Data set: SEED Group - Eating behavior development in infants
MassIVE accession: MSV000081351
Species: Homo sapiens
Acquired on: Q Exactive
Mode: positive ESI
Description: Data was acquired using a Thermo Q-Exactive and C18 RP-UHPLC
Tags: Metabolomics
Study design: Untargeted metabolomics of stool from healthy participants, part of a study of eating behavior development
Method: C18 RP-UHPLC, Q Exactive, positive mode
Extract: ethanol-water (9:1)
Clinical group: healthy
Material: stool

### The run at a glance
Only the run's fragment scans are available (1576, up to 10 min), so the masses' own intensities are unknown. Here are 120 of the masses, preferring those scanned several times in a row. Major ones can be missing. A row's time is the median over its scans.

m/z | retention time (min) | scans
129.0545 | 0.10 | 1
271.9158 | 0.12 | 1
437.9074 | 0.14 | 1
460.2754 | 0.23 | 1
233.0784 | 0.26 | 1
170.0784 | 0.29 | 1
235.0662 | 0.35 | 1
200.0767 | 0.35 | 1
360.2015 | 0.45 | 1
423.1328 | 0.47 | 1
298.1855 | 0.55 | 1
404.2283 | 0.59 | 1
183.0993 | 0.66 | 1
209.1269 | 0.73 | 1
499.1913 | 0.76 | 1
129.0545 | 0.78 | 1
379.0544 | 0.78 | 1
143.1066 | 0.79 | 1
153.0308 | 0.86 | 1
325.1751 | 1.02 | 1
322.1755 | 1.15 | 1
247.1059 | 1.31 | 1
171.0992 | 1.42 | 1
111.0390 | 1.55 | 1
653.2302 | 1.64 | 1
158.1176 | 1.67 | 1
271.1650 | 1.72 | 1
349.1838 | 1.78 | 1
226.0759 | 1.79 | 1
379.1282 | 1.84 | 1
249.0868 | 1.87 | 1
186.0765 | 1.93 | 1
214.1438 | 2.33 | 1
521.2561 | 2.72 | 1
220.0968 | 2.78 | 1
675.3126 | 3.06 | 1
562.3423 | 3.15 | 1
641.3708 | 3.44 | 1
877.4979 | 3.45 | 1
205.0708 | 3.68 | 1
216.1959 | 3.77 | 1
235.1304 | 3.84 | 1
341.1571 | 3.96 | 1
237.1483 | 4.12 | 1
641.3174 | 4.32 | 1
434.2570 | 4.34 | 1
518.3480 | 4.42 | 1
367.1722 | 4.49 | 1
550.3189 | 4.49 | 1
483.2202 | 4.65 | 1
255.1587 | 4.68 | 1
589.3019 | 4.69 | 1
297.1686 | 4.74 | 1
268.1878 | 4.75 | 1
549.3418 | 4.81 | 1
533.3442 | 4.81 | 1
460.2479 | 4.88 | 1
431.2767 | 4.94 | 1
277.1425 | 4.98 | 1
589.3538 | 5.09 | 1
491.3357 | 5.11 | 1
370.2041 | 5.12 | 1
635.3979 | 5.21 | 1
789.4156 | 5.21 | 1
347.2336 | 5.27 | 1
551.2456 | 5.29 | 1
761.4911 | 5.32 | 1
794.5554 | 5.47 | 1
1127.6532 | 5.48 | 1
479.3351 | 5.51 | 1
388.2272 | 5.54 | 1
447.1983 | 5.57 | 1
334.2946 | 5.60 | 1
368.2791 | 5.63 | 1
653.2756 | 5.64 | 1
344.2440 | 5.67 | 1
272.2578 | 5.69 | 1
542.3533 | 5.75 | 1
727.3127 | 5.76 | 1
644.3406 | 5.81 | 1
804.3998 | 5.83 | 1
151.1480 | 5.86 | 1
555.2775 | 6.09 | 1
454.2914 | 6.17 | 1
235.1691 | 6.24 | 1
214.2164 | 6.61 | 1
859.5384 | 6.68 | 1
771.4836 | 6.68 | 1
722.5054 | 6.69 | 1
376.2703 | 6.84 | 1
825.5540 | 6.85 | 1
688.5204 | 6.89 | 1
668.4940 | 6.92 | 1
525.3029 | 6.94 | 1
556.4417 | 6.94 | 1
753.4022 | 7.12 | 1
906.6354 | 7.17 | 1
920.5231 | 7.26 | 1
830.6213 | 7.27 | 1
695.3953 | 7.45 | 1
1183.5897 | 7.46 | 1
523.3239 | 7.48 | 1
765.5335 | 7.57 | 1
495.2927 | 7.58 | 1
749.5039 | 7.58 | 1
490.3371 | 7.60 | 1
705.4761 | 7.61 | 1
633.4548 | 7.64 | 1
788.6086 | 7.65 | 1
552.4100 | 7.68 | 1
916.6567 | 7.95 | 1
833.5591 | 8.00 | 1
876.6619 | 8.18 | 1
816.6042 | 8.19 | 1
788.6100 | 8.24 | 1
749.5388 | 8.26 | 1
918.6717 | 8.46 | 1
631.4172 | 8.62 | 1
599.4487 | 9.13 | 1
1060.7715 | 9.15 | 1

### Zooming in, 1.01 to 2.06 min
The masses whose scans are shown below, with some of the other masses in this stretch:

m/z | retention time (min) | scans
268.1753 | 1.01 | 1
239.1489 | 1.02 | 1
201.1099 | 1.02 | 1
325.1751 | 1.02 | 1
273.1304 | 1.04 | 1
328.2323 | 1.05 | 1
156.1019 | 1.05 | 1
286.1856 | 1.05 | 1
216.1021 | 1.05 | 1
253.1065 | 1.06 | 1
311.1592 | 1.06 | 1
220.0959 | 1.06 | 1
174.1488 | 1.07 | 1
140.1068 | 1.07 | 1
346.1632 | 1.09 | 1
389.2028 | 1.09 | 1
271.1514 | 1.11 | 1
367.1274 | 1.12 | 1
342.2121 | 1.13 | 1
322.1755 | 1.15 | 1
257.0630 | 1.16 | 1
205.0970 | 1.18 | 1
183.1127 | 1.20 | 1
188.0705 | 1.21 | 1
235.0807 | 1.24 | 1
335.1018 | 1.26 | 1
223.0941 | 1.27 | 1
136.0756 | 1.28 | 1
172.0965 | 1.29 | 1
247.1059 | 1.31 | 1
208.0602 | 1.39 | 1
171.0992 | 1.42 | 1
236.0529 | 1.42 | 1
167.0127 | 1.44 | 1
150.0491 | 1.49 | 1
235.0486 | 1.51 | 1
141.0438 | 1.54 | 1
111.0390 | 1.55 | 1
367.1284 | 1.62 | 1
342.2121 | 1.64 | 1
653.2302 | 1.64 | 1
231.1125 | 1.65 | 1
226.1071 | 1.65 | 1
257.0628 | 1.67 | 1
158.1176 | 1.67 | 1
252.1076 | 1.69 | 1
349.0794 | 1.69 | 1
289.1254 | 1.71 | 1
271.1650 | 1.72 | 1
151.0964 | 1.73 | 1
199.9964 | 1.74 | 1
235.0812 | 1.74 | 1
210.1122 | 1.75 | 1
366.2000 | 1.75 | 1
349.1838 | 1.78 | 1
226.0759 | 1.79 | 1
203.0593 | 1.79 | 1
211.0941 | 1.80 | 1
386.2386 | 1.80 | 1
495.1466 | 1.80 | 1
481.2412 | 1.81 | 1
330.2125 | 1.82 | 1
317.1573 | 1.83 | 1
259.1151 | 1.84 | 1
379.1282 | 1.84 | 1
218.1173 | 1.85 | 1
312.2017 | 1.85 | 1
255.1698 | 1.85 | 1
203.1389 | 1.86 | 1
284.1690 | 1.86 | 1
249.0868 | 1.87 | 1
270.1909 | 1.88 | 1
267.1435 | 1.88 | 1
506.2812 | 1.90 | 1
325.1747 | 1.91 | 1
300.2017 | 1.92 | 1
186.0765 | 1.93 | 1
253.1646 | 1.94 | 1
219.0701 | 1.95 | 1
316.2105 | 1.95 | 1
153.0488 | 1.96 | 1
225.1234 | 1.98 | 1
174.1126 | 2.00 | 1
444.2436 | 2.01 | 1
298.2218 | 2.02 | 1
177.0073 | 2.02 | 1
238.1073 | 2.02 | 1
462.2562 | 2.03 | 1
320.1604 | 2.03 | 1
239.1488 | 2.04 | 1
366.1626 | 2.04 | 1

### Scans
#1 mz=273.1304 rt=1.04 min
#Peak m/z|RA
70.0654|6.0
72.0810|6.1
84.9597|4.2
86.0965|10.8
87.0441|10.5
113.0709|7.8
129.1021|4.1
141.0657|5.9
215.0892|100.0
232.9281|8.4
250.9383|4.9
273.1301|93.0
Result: By mass alone: 141.0657 C6H9N2O2+, 113.0709 C5H9N2O+, 87.0441 C4H7O2+, 86.0965 C5H12N+, 72.0810 C4H10N+, 70.0654 C4H8N+. Ranked ion formulas (unconfirmed): C9H17N6O4+, score 0.15. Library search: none.

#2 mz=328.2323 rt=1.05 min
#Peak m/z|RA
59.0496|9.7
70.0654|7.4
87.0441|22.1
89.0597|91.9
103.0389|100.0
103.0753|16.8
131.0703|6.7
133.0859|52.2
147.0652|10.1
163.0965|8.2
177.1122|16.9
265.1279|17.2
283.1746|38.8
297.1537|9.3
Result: Ion C14H34NO7+, likely [M+NH4]+ of C14H30O7; structure open. Likely class: Organooxygen compounds.
Structure candidates for C14H30O7 [M+NH4]+, most likely first: CCOCCOCCOCCOCCOCCOCCO (0.38); CCC(O)COCCOCCOCCOCCOCCO (0.04); none of these (0.58)
Peak formulas, by exact mass: 283.1746 C12H27O7+ (C2H7N lost); 177.1122 C8H17O4+; 163.0965 C7H15O4+; 147.0652 C6H11O4+; 131.0703 C6H11O3+; 103.0753 C5H11O2+; 103.0389 C4H7O3+; 89.0597 C4H9O2+; 87.0441 C4H7O2+; 59.0496 C3H7O+

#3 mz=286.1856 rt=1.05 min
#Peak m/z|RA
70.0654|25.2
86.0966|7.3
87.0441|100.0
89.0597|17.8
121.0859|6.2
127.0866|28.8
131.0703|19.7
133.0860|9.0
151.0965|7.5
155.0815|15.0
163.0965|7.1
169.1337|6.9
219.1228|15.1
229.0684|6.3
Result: By mass alone: 169.1337 C9H17N2O+, 155.0815 C7H11N2O2+, 127.0866 C6H11N2O+, 121.0859 C5H13O3+, 86.0966 C5H12N+, 70.0654 C4H8N+. Often a marker: 70.0654 (proline immonium); isomers are possible. Formula: undetermined. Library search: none.

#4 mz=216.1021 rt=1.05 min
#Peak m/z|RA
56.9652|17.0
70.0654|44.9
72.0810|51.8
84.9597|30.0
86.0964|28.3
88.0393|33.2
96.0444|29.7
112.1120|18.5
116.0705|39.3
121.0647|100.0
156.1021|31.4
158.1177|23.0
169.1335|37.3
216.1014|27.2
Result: Tentative composition C13H14NO2+.

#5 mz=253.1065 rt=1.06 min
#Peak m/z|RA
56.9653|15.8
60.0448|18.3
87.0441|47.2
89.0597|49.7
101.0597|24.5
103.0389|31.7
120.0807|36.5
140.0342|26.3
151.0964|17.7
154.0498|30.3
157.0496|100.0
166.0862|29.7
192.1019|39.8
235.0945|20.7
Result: By mass alone: 120.0807 C8H10N+, 103.0389 C4H7O3+, 101.0597 C5H9O2+, 89.0597 C4H9O2+, 87.0441 C4H7O2+, 60.0448 C2H6NO+. Often a marker: 120.0807 (phenylalanine immonium), 89.0597 (polyethylene glycol unit); isomers are possible. Ranked ion formulas (unconfirmed): C7H18N4O4P+, score 0.13. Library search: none.

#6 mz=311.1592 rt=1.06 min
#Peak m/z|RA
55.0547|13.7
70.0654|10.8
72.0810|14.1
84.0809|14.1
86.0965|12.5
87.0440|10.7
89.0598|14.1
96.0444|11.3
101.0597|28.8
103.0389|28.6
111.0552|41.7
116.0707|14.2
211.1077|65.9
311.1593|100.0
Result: By mass alone: 116.0707 C5H10NO2+, 111.0552 C5H7N2O+, 103.0389 C4H7O3+, 101.0597 C5H9O2+, 96.0444 C5H6NO+, 89.0598 C4H9O2+, 87.0440 C4H7O2+, 86.0965 C5H12N+, 84.0809 C5H10N+, 72.0810 C4H10N+, 70.0654 C4H8N+, 55.0547 C4H7+. Often a marker: 89.0598 (polyethylene glycol unit), 86.0965 (leucine or isoleucine immonium), 84.0809 (lysine or pipecolate immonium); isomers are possible. Ranked ion formulas (unconfirmed): C15H23N2O5+, score 0.37. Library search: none.

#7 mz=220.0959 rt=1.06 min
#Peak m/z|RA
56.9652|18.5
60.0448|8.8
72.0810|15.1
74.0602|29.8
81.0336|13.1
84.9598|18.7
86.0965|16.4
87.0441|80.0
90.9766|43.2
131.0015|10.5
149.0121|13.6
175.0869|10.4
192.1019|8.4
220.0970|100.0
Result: Tentative composition C12H14NO3+.
Peak formulas, by exact mass: 220.0970 precursor; 192.1019 C11H14NO2+ (CO lost); 87.0441 C4H7O2+; 81.0336 C5H5O+; 74.0602 C3H8NO+; 72.0810 C4H10N+; 60.0448 C2H6NO+

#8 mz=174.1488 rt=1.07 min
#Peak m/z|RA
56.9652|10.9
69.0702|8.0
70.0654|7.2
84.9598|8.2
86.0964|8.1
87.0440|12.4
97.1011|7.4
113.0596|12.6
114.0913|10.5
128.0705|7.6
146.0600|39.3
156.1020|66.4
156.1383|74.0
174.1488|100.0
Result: Composition C9H20NO2+; not identified further.

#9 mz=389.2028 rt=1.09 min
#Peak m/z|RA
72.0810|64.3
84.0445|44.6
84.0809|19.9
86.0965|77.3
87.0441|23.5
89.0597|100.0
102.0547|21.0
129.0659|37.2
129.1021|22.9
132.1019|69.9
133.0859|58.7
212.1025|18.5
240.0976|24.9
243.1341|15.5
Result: Ion C16H29N4O7+, likely [M+H]+ of C16H28N4O7; structure open.
Peak formulas, by exact mass: 243.1341 C11H19N2O4+; 240.0976 C10H14N3O4+; 212.1025 C9H14N3O3+; 132.1019 C6H14NO2+; 129.1021 C6H13N2O+; 129.0659 C5H9N2O2+; 102.0547 C4H8NO2+; 89.0597 C4H9O2+; 87.0441 C4H7O2+; 86.0965 C5H12N+; 84.0809 C5H10N+; 84.0445 C4H6NO+; 72.0810 C4H10N+

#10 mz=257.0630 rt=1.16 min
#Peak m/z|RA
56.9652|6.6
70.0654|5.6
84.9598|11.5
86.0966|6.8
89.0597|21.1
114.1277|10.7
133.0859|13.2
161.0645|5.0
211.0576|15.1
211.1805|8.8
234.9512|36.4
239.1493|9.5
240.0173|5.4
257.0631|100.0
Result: Neutral losses: CH2O2 to 211.0576. By mass alone: 89.0597 C4H9O2+, 70.0654 C4H8N+. Often a marker: 89.0597 (polyethylene glycol unit), 70.0654 (proline immonium); isomers are possible. Formula: undetermined. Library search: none.

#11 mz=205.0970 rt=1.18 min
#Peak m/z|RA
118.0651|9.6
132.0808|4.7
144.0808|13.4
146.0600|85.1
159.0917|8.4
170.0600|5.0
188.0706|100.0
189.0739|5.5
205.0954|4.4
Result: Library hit: Tryptophan; C11H12N2O2; [M+H]+; NC(Cc1c[nH]c2ccccc12)C(=O)O. Alternative with the same formula: O=C(O)CNCc1c[nH]c2ccccc12. (Organoheterocyclic compounds / Indoles and derivatives).
Peak formulas, by exact mass: 205.0954 precursor; 188.0706 C11H10NO2+ (NH3 lost); 170.0600 C11H8NO+ (H2O + NH3 lost); 159.0917 C10H11N2+ (CH2O2 lost); 146.0600 C9H8NO+ (C2H5NO lost); 144.0808 C10H10N+ (CH3NO2 lost); 132.0808 C9H10N+ (C2H3NO2 lost); 118.0651 C8H8N+ (C3H5NO2 lost)

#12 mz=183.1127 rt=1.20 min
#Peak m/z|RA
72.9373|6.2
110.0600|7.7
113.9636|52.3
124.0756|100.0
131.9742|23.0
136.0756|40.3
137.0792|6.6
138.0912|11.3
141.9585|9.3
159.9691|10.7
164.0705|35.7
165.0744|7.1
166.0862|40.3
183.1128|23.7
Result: Composition C9H15N2O2+; not identified further. Another ion of the same compound would help confirm this.
Peak formulas, by exact mass: 183.1128 precursor; 166.0862 C9H12NO2+ (NH3 lost); 138.0912 C8H12NO+ (CH3NO lost); 136.0756 C8H10NO+ (CH5NO lost); 124.0756 C7H10NO+ (C2H5NO lost); 110.0600 C6H8NO+ (C3H7NO lost)

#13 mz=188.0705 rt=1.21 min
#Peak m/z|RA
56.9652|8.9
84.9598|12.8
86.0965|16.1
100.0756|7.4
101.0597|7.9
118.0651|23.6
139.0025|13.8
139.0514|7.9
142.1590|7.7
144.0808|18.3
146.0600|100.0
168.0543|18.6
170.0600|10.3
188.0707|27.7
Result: Elutes with scan 11, and the two masses fit one molecule, C11H12N2O2, as [M+H]+ there and [M+H-NH3]+ here. So this ion is probably C11H10NO2+.
Peak formulas, by exact mass: 188.0707 precursor; 170.0600 C11H8NO+ (H2O lost); 146.0600 C9H8NO+ (C2H2O lost); 144.0808 C10H10N+ (CO2 lost); 118.0651 C8H8N+ (C3H2O2 lost)

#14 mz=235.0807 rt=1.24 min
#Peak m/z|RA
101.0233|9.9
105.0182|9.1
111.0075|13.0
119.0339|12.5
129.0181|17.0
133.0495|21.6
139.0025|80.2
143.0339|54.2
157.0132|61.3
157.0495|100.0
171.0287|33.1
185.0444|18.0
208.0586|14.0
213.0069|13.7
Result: Ion C9H15O7+, likely [M+H]+ of C9H14O7; structure open. Likely class: Carboxylic acids and derivatives.
Structure candidates for C9H14O7 [M+H]+, most likely first: Trimethyl citrate, COC(=O)CC(O)(CC(=O)OC)C(=O)OC (0.08); 3-ethoxycarbonyl-3-hydroxy-5-methoxy-5-oxopentanoic acid, CCOC(=O)C(O)(CC(=O)O)CC(=O)OC (0.06); none of these (0.86)
Peak formulas, by exact mass: 185.0444 C8H9O5+; 171.0287 C7H7O5+; 157.0495 C7H9O4+ (C2H6O3 lost); 157.0132 C6H5O5+; 143.0339 C6H7O4+ (C3H8O3 lost); 133.0495 C5H9O4+; 129.0181 C5H5O4+; 119.0339 C4H7O4+; 111.0075 C5H3O3+; 105.0182 C3H5O4+; 101.0233 C4H5O3+

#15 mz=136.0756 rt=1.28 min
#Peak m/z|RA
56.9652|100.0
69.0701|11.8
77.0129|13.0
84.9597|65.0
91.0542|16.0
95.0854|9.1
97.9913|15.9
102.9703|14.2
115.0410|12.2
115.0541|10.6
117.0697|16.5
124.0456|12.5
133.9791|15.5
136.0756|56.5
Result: Composition C8H10NO+; not identified further. Some main peaks are unassigned, so the spectrum may be mixed.

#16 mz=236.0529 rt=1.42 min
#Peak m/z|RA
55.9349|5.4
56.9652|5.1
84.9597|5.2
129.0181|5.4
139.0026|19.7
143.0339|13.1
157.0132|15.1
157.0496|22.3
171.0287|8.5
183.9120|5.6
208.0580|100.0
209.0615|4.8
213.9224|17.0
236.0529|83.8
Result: Tentative composition C9H11NNaO5+.
Peak formulas, by exact mass: 236.0529 precursor; 208.0580 C8H11NNaO4+ (CO lost); 171.0287 C7H7O5+ (C2H4NNa lost); 157.0496 C7H9O4+ (C2H2NNaO lost); 157.0132 C6H5O5+ (C3H6NNa lost); 143.0339 C6H7O4+ (C3H4NNaO lost); 129.0181 C5H5O4+

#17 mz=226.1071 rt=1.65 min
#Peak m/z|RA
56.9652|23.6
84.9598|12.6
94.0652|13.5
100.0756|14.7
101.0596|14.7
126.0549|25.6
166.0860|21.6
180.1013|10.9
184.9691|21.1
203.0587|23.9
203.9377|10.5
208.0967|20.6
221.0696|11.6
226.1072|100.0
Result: Composition C11H16NO4+; not identified further.
Peak formulas, by exact mass: 226.1072 precursor; 208.0967 C11H14NO3+ (H2O lost); 180.1013 C10H14NO2+ (CH2O2 lost); 166.0860 C9H12NO2+ (C2H4O2 lost); 126.0549 C6H8NO2+; 101.0596 C5H9O2+; 100.0756 C5H10NO+; 94.0652 C6H8N+

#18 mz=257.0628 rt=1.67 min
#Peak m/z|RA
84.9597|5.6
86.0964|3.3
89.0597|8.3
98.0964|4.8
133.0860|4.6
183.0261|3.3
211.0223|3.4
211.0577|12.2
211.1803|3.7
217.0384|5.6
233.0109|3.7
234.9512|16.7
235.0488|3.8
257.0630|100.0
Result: Neutral losses: CH2O2 to 211.0577, C2H6O to 211.0223. By mass alone: 89.0597 C4H9O2+. Often a marker: 89.0597 (polyethylene glycol unit); isomers are possible. Formula: undetermined. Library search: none.

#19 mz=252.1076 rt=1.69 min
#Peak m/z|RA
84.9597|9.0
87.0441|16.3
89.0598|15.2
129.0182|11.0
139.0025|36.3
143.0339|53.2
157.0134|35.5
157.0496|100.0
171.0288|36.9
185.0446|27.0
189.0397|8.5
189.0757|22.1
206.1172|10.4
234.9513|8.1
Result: Ion C9H18NO7+, likely [M+NH4]+ of C9H14O7; structure open. Likely class: Carboxylic acids and derivatives.
Structure candidates for C9H14O7 [M+NH4]+, most likely first: CCOC(=O)CC(O)(CC(=O)OC)C(=O)O (in silico) (0.09); 3-ethoxycarbonyl-3-hydroxy-5-methoxy-5-oxopentanoic acid, CCOC(=O)C(O)(CC(=O)O)CC(=O)OC (0.07); Trimethyl citrate, COC(=O)CC(O)(CC(=O)OC)C(=O)OC (0.03); none of these (0.81)
Peak formulas, by exact mass: 189.0757 C8H13O5+ (CH5NO2 lost); 189.0397 C7H9O6+; 185.0446 C8H9O5+; 171.0288 C7H7O5+; 157.0496 C7H9O4+; 157.0134 C6H5O5+; 143.0339 C6H7O4+; 129.0182 C5H5O4+; 89.0598 C4H9O2+; 87.0441 C4H7O2+

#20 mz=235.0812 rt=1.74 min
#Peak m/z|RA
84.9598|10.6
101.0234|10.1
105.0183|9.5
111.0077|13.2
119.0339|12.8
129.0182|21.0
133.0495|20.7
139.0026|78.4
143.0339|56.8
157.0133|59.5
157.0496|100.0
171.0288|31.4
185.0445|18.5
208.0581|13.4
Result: Appears at about the same time as scan 19, and the two masses fit one molecule, C9H14O7, as [M+NH4]+ there and [M+H]+ here. That would make the ion C9H15O7+.
Structure candidates for C9H14O7 [M+H]+, most likely first: Trimethyl citrate, COC(=O)CC(O)(CC(=O)OC)C(=O)OC (0.08); 3-ethoxycarbonyl-3-hydroxy-5-methoxy-5-oxopentanoic acid, CCOC(=O)C(O)(CC(=O)O)CC(=O)OC (0.06); none of these (0.86)
Peak formulas, by exact mass: 185.0445 C8H9O5+; 171.0288 C7H7O5+; 157.0496 C7H9O4+ (C2H6O3 lost); 157.0133 C6H5O5+; 143.0339 C6H7O4+ (C3H8O3 lost); 133.0495 C5H9O4+; 129.0182 C5H5O4+; 119.0339 C4H7O4+; 111.0077 C5H3O3+; 105.0183 C3H5O4+; 101.0234 C4H5O3+

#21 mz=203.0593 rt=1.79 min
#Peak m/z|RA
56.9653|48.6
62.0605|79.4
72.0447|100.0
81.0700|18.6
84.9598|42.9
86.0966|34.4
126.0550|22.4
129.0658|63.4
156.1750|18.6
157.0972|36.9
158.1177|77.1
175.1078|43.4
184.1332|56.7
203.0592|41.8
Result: Reads as calcium adduct ion (CaC7H15O4+). This scan alone may not settle the call.

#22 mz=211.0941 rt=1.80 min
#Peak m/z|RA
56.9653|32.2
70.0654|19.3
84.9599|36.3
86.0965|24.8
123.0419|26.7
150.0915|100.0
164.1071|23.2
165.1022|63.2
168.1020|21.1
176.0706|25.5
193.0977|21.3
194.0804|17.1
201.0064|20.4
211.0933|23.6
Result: By mass alone: 70.0654 C4H8N+. Often a marker: 70.0654 (proline immonium); isomers are possible. Formula: undetermined. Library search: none.

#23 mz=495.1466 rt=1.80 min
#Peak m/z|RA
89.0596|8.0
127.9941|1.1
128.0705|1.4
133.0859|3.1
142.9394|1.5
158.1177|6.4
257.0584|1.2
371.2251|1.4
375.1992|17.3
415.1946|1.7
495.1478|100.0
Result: Tentative composition C21H28NaO12+. This scan alone may not settle the call.

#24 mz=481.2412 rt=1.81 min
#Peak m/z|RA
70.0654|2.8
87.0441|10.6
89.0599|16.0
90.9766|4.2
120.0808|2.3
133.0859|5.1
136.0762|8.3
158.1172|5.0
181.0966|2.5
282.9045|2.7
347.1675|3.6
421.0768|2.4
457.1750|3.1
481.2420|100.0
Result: By mass alone: 136.0762 C8H10NO+, 120.0808 C8H10N+, 89.0599 C4H9O2+, 87.0441 C4H7O2+, 70.0654 C4H8N+. Often a marker: 136.0762 (tyrosine immonium), 89.0599 (polyethylene glycol unit), 70.0654 (proline immonium); isomers are possible. Formula: undetermined. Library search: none.

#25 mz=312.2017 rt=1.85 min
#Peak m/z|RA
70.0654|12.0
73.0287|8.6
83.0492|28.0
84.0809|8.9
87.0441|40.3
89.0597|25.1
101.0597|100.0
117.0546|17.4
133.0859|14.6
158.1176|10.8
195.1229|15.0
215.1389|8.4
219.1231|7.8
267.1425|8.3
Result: Ion C13H30NO7+, likely [M+NH4]+ of C13H26O7; structure open.
Structure candidates for C13H26O7 [M+NH4]+, most likely first: CC(=O)COCCOCCOCCOCCOCCO (0.22); none of these (0.78)
Peak formulas, by exact mass: 267.1425 C11H23O7+ (C2H7N lost); 219.1231 C10H19O5+; 195.1229 C8H19O5+; 158.1176 C8H16NO2+; 117.0546 C5H9O3+; 101.0597 C5H9O2+; 89.0597 C4H9O2+; 87.0441 C4H7O2+; 83.0492 C5H7O+; 73.0287 C3H5O2+

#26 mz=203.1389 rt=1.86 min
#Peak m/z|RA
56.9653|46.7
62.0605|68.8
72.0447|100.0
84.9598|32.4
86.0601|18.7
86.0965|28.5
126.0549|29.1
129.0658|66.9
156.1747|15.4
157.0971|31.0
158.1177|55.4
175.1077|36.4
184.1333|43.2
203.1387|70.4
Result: Composition C9H19N2O3+; not identified further.
Peak formulas, by exact mass: 203.1387 precursor; 175.1077 C7H15N2O3+ (C2H4 lost); 158.1177 C8H16NO2+ (CH3NO lost); 157.0971 C7H13N2O2+ (C2H6O lost); 129.0658 C5H9N2O2+ (C4H10O lost); 126.0549 C6H8NO2+; 86.0965 C5H12N+; 86.0601 C4H8NO+; 72.0447 C3H6NO+; 62.0605 C2H8NO+

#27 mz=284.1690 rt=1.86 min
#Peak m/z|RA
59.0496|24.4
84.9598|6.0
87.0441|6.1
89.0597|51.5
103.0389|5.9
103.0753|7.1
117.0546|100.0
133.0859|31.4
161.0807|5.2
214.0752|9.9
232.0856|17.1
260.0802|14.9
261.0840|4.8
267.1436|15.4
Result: Tentatively COC(=O)COCCOCCOCCOCCO (C11H22O7, [M+NH4]+).
Structure candidates for C11H22O7 [M+NH4]+, most likely first: COC(=O)COCCOCCOCCOCCO (0.65); none of these (0.35)
Peak formulas, by exact mass: 267.1436 C11H23O7+ (NH3 lost); 117.0546 C5H9O3+; 103.0753 C5H11O2+; 103.0389 C4H7O3+; 89.0597 C4H9O2+; 87.0441 C4H7O2+; 59.0496 C3H7O+

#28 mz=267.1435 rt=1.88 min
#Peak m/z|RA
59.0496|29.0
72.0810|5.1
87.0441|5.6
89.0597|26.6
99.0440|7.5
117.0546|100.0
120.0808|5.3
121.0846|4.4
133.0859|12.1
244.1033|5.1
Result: Comes out with scan 27, and together they fit one molecule, C11H22O7, as [M+NH4]+ there and [M+H]+ here. So this ion is probably C11H23O7+.
Peak formulas, by exact mass: 117.0546 C5H9O3+; 99.0440 C5H7O2+; 89.0597 C4H9O2+; 87.0441 C4H7O2+; 59.0496 C3H7O+

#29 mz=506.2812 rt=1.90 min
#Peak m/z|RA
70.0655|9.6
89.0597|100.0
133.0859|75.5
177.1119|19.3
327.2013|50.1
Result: Ion C20H44NO13+, likely [M+NH4]+ of C20H40O13; structure open. Likely class: Organooxygen compounds.
Structure candidates for C20H40O13 [M+NH4]+, most likely first: OCCOCCOCCOCCOCCOCCOCCOC1OC(CO)C(O)C(O)C1O (in silico) (0.20); none of these (0.80)
Peak formulas, by exact mass: 327.2013 C14H31O8+; 177.1119 C8H17O4+; 89.0597 C4H9O2+

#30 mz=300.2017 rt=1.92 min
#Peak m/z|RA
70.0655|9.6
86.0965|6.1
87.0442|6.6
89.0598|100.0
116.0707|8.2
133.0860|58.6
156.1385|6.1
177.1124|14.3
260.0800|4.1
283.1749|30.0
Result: Best structure, with high confidence: Hexaethylene glycol, OCCOCCOCCOCCOCCOCCO (C12H26O7, [M+NH4]+). Likely class: Organooxygen compounds.
Structure candidates for C12H26O7 [M+NH4]+, most likely first: Hexaethylene glycol, OCCOCCOCCOCCOCCOCCO (0.91); none of these (0.09)
Peak formulas, by exact mass: 283.1749 C12H27O7+ (NH3 lost); 156.1385 C9H18NO+; 89.0598 C4H9O2+ (*CCOCCO); 87.0442 C4H7O2+

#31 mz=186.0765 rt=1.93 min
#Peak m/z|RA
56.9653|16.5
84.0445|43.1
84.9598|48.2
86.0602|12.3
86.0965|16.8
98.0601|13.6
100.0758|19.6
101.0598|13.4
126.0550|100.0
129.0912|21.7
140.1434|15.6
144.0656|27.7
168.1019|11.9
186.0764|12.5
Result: Composition C8H12NO4+; not identified further.
Structure candidates for C8H13NO5 [M+H-H2O]+, most likely first: CC(=O)NC1C2OCC(O2)C(O)C1O (0.16); none of these (0.84)
Peak formulas, by exact mass: 186.0764 precursor; 144.0656 C6H10NO3+ (C2H2O lost); 126.0550 C6H8NO2+ (C2H4O2 lost); 101.0598 C5H9O2+ (C3H3NO2 lost); 100.0758 C5H10NO+ (C3H2O3 lost); 98.0601 C5H8NO+ (C3H4O3 lost); 86.0965 C5H12N+ (C3O4 lost); 86.0602 C4H8NO+; 84.0445 C4H6NO+

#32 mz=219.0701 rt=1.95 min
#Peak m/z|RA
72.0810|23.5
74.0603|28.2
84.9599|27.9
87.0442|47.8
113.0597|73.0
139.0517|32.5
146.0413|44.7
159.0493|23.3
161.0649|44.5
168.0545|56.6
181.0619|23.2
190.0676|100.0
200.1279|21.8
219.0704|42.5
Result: Neutral losses: C2H4O2 to 159.0493. By mass alone: 113.0597 C6H9O2+, 87.0442 C4H7O2+. Formula: undetermined. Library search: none.

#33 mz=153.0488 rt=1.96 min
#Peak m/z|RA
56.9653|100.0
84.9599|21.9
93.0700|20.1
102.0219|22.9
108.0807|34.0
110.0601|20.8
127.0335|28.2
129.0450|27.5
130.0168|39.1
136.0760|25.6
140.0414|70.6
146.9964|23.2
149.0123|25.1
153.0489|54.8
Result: By mass alone: 93.0700 C7H9+. Formula: undetermined. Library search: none.

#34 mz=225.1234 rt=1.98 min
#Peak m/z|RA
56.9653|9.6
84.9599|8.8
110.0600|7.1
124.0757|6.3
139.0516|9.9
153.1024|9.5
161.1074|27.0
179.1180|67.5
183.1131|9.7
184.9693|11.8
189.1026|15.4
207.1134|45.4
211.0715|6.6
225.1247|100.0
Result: Ion C11H17N2O3+, likely [M+H]+ of C11H16N2O3; structure open.
Peak formulas, by exact mass: 225.1247 precursor; 207.1134 C11H15N2O2+ (H2O lost); 189.1026 C11H13N2O+ (2 H2O lost); 183.1131 C9H15N2O2+ (C2H2O lost); 179.1180 C10H15N2O+ (CH2O2 lost); 161.1074 C10H13N2+ (CH2O2 + H2O lost); 153.1024 C8H13N2O+ (C3H4O2 lost); 124.0757 C7H10NO+; 110.0600 C6H8NO+

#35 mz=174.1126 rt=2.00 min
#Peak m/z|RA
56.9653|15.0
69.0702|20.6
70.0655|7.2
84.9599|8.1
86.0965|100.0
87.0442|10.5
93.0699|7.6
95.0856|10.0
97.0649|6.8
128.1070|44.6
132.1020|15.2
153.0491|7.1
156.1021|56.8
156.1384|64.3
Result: Ion C8H16NO3+, likely [M+H]+ of C8H15NO3; structure open. Likely class: Carboxylic acids and derivatives.
Structure candidates for C8H15NO3 [M+H]+, most likely first: N-acetyl-l-leucine, CC(=O)NC(CC(C)C)C(=O)O (0.14); N-Acetyl-allo-isoleucine, CCC(C)C(NC(C)=O)C(=O)O (0.09); N-acetyl-d-norleucine, CCCCC(NC(C)=O)C(=O)O (0.08); none of these (0.69)
Peak formulas, by exact mass: 156.1021 C8H14NO2+ (H2O lost); 132.1020 C6H14NO2+ (C2H2O lost); 128.1070 C7H14NO+ (CH2O2 lost); 97.0649 C6H9O+ (C2H7NO2 lost); 95.0856 C7H11+ (CH5NO3 lost); 93.0699 C7H9+; 87.0442 C4H7O2+ (C4H9NO lost); 86.0965 C5H12N+ (C3H4O3 lost); 70.0655 C4H8N+; 69.0702 C5H9+

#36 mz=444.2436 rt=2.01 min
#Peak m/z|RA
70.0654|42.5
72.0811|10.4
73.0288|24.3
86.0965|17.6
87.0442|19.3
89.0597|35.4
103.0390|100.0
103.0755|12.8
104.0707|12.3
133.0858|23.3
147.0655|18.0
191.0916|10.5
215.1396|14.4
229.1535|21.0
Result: Composition C18H38NO11+; not identified further. Likely class: Carboxylic acids and derivatives.
Peak formulas, by exact mass: 191.0916 C8H15O5+; 147.0655 C6H11O4+; 103.0755 C5H11O2+; 103.0390 C4H7O3+; 89.0597 C4H9O2+; 87.0442 C4H7O2+; 73.0288 C3H5O2+

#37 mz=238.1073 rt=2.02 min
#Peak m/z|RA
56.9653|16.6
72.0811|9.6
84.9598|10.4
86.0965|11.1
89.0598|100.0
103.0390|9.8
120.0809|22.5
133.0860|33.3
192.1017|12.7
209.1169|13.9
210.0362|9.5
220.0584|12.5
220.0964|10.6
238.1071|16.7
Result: Composition C12H16NO4+; not identified further.
Peak formulas, by exact mass: 238.1071 precursor; 220.0964 C12H14NO3+ (H2O lost); 192.1017 C11H14NO2+ (CH2O2 lost); 120.0809 C8H10N+; 103.0390 C4H7O3+; 89.0598 C4H9O2+; 86.0965 C5H12N+; 72.0811 C4H10N+

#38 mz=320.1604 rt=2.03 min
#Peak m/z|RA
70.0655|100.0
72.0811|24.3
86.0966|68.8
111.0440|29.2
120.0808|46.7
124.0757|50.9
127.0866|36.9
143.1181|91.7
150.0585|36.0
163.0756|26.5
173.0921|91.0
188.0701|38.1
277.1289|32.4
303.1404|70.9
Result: Tentative composition C16H22N3O4+. This scan alone may not settle the call.
Structure candidates for C16H21N3O4 [M+H]+, most likely first: Pro-Gly-Phe, O=C(CNC(=O)C1CCCN1)NC(Cc1ccccc1)C(=O)O (0.09); Phe-Pro-Gly, NC(Cc1ccccc1)C(=O)N1CCCC1C(=O)NCC(=O)O (0.05); Gly-Pro-Phe, NCC(=O)N1CCCC1C(=O)NC(Cc1ccccc1)C(=O)O (0.04); none of these (0.82)
Peak formulas, by exact mass: 188.0701 C11H10NO2+; 173.0921 C7H13N2O3+; 163.0756 C10H11O2+; 143.1181 C7H15N2O+; 127.0866 C6H11N2O+; 124.0757 C7H10NO+; 120.0808 C8H10N+; 111.0440 C6H7O2+; 86.0966 C5H12N+; 72.0811 C4H10N+; 70.0655 C4H8N+

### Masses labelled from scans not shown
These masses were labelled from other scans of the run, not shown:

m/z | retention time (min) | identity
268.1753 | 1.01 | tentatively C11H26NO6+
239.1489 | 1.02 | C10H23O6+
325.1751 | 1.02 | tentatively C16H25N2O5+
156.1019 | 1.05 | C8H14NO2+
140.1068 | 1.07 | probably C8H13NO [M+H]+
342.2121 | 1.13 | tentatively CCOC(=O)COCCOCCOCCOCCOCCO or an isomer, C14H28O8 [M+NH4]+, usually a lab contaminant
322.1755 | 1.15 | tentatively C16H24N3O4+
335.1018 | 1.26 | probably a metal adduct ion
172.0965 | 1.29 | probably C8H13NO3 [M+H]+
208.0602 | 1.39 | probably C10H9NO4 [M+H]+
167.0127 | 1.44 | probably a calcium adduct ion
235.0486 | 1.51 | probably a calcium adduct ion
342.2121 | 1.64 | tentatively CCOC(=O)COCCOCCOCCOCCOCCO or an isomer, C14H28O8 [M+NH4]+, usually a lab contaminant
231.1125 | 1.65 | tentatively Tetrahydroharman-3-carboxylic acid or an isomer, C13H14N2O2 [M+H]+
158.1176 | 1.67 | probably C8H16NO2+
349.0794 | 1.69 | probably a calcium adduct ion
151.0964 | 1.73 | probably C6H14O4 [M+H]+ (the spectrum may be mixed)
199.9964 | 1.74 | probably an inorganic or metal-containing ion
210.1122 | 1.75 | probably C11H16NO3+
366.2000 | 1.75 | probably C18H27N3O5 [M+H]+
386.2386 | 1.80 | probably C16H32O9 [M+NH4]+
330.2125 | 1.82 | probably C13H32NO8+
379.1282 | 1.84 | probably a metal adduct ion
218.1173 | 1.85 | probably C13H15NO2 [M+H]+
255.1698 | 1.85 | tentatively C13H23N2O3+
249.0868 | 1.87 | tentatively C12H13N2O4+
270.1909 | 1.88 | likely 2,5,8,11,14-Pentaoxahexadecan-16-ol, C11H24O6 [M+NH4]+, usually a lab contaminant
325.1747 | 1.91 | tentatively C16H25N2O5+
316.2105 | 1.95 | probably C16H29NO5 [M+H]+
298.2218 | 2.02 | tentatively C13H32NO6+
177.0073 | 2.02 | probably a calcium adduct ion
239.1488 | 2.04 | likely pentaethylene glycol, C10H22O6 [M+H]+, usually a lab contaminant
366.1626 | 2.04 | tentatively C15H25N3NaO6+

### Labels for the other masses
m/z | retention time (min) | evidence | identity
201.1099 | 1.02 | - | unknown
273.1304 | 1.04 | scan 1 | unknown
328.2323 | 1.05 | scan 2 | probably C14H30O7 [M+NH4]+
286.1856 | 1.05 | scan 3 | unknown
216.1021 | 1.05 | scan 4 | tentatively C13H14NO2+
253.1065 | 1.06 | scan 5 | unknown
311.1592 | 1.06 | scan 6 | unknown
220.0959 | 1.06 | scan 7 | tentatively C12H14NO3+
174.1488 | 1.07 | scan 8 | probably C9H20NO2+
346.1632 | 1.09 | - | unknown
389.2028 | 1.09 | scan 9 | probably C16H28N4O7 [M+H]+
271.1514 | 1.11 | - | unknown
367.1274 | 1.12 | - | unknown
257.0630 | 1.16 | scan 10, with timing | probably [M+Na]+ of the molecule that gives 235.0807 (C9H14O7)
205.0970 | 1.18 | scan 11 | putatively Tryptophan or an isomer, C11H12N2O2 [M+H]+
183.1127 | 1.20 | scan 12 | probably C9H15N2O2+
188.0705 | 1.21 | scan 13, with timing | probably [M+H-NH3]+ of the molecule that gives 205.0970 (putatively Tryptophan or an isomer)
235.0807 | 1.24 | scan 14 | probably C9H14O7 [M+H]+
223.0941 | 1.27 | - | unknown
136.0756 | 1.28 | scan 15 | probably C8H10NO+ (the spectrum may be mixed)
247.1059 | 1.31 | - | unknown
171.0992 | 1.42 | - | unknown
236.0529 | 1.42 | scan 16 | tentatively C9H11NNaO5+
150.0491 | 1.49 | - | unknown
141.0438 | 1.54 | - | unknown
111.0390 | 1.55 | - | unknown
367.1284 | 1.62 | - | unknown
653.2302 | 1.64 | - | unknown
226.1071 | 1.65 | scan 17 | C11H16NO4+
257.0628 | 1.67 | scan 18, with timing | probably [M+Na]+ of the molecule that gives 235.0812 (C9H14O7)
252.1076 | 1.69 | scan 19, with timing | probably [M+NH4]+ of the molecule that gives 235.0812 (C9H14O7)
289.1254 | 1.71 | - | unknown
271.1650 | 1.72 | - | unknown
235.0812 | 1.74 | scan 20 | probably C9H14O7 [M+H]+
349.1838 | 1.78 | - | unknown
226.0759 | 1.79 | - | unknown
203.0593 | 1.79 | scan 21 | probably a calcium adduct ion
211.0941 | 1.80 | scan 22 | unknown
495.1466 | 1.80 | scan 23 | tentatively C21H28NaO12+
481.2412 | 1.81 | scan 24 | unknown
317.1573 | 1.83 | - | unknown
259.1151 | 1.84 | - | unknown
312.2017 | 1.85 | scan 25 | probably C13H26O7 [M+NH4]+
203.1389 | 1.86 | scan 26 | C9H19N2O3+
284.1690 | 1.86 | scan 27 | tentatively COC(=O)COCCOCCOCCOCCO, C11H22O7 [M+NH4]+, usually a lab contaminant
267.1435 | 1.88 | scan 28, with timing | probably [M+H]+ of the molecule that gives 284.1690 (tentatively COC(=O)COCCOCCOCCOCCO), usually a lab contaminant
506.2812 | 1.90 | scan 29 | probably C20H40O13 [M+NH4]+
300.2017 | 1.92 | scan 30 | Hexaethylene glycol, C12H26O7 [M+NH4]+, usually a lab contaminant
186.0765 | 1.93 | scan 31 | C8H12NO4+
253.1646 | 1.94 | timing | probably [M+H]+ of the molecule that gives 270.1909 (likely 2,5,8,11,14-Pentaoxahexadecan-16-ol), usually a lab contaminant
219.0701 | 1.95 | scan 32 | unknown
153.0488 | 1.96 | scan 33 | unknown
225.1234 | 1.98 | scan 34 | probably C11H16N2O3 [M+H]+
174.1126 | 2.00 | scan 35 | probably C8H15NO3 [M+H]+
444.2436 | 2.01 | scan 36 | C18H38NO11+
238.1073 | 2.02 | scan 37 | C12H16NO4+
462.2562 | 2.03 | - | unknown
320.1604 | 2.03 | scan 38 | tentatively C16H22N3O4+

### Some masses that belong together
- At 1.18 min, 2 masses probably come from one molecule, putatively Tryptophan or an isomer (C11H12N2O2): 205.0970 [M+H]+ and 188.0705 [M+H-NH3]+.
- At 1.24 min, 2 masses probably come from one molecule, C9H14O7: 235.0807 [M+H]+ and 257.0630 [M+Na]+.
- At 1.74 min, 3 masses probably come from one molecule, C9H14O7: 235.0812 [M+H]+, 257.0628 [M+Na]+ and 252.1076 [M+NH4]+.
- At 1.86 min, 2 masses probably come from one molecule, tentatively COC(=O)COCCOCCOCCOCCO (C11H22O7), usually a lab contaminant: 284.1690 [M+NH4]+ and 267.1435 [M+H]+.
- At 1.88 min, 2 masses probably come from one molecule, likely 2,5,8,11,14-Pentaoxahexadecan-16-ol (C11H24O6), usually a lab contaminant: 270.1909 [M+NH4]+ and 253.1646 [M+H]+.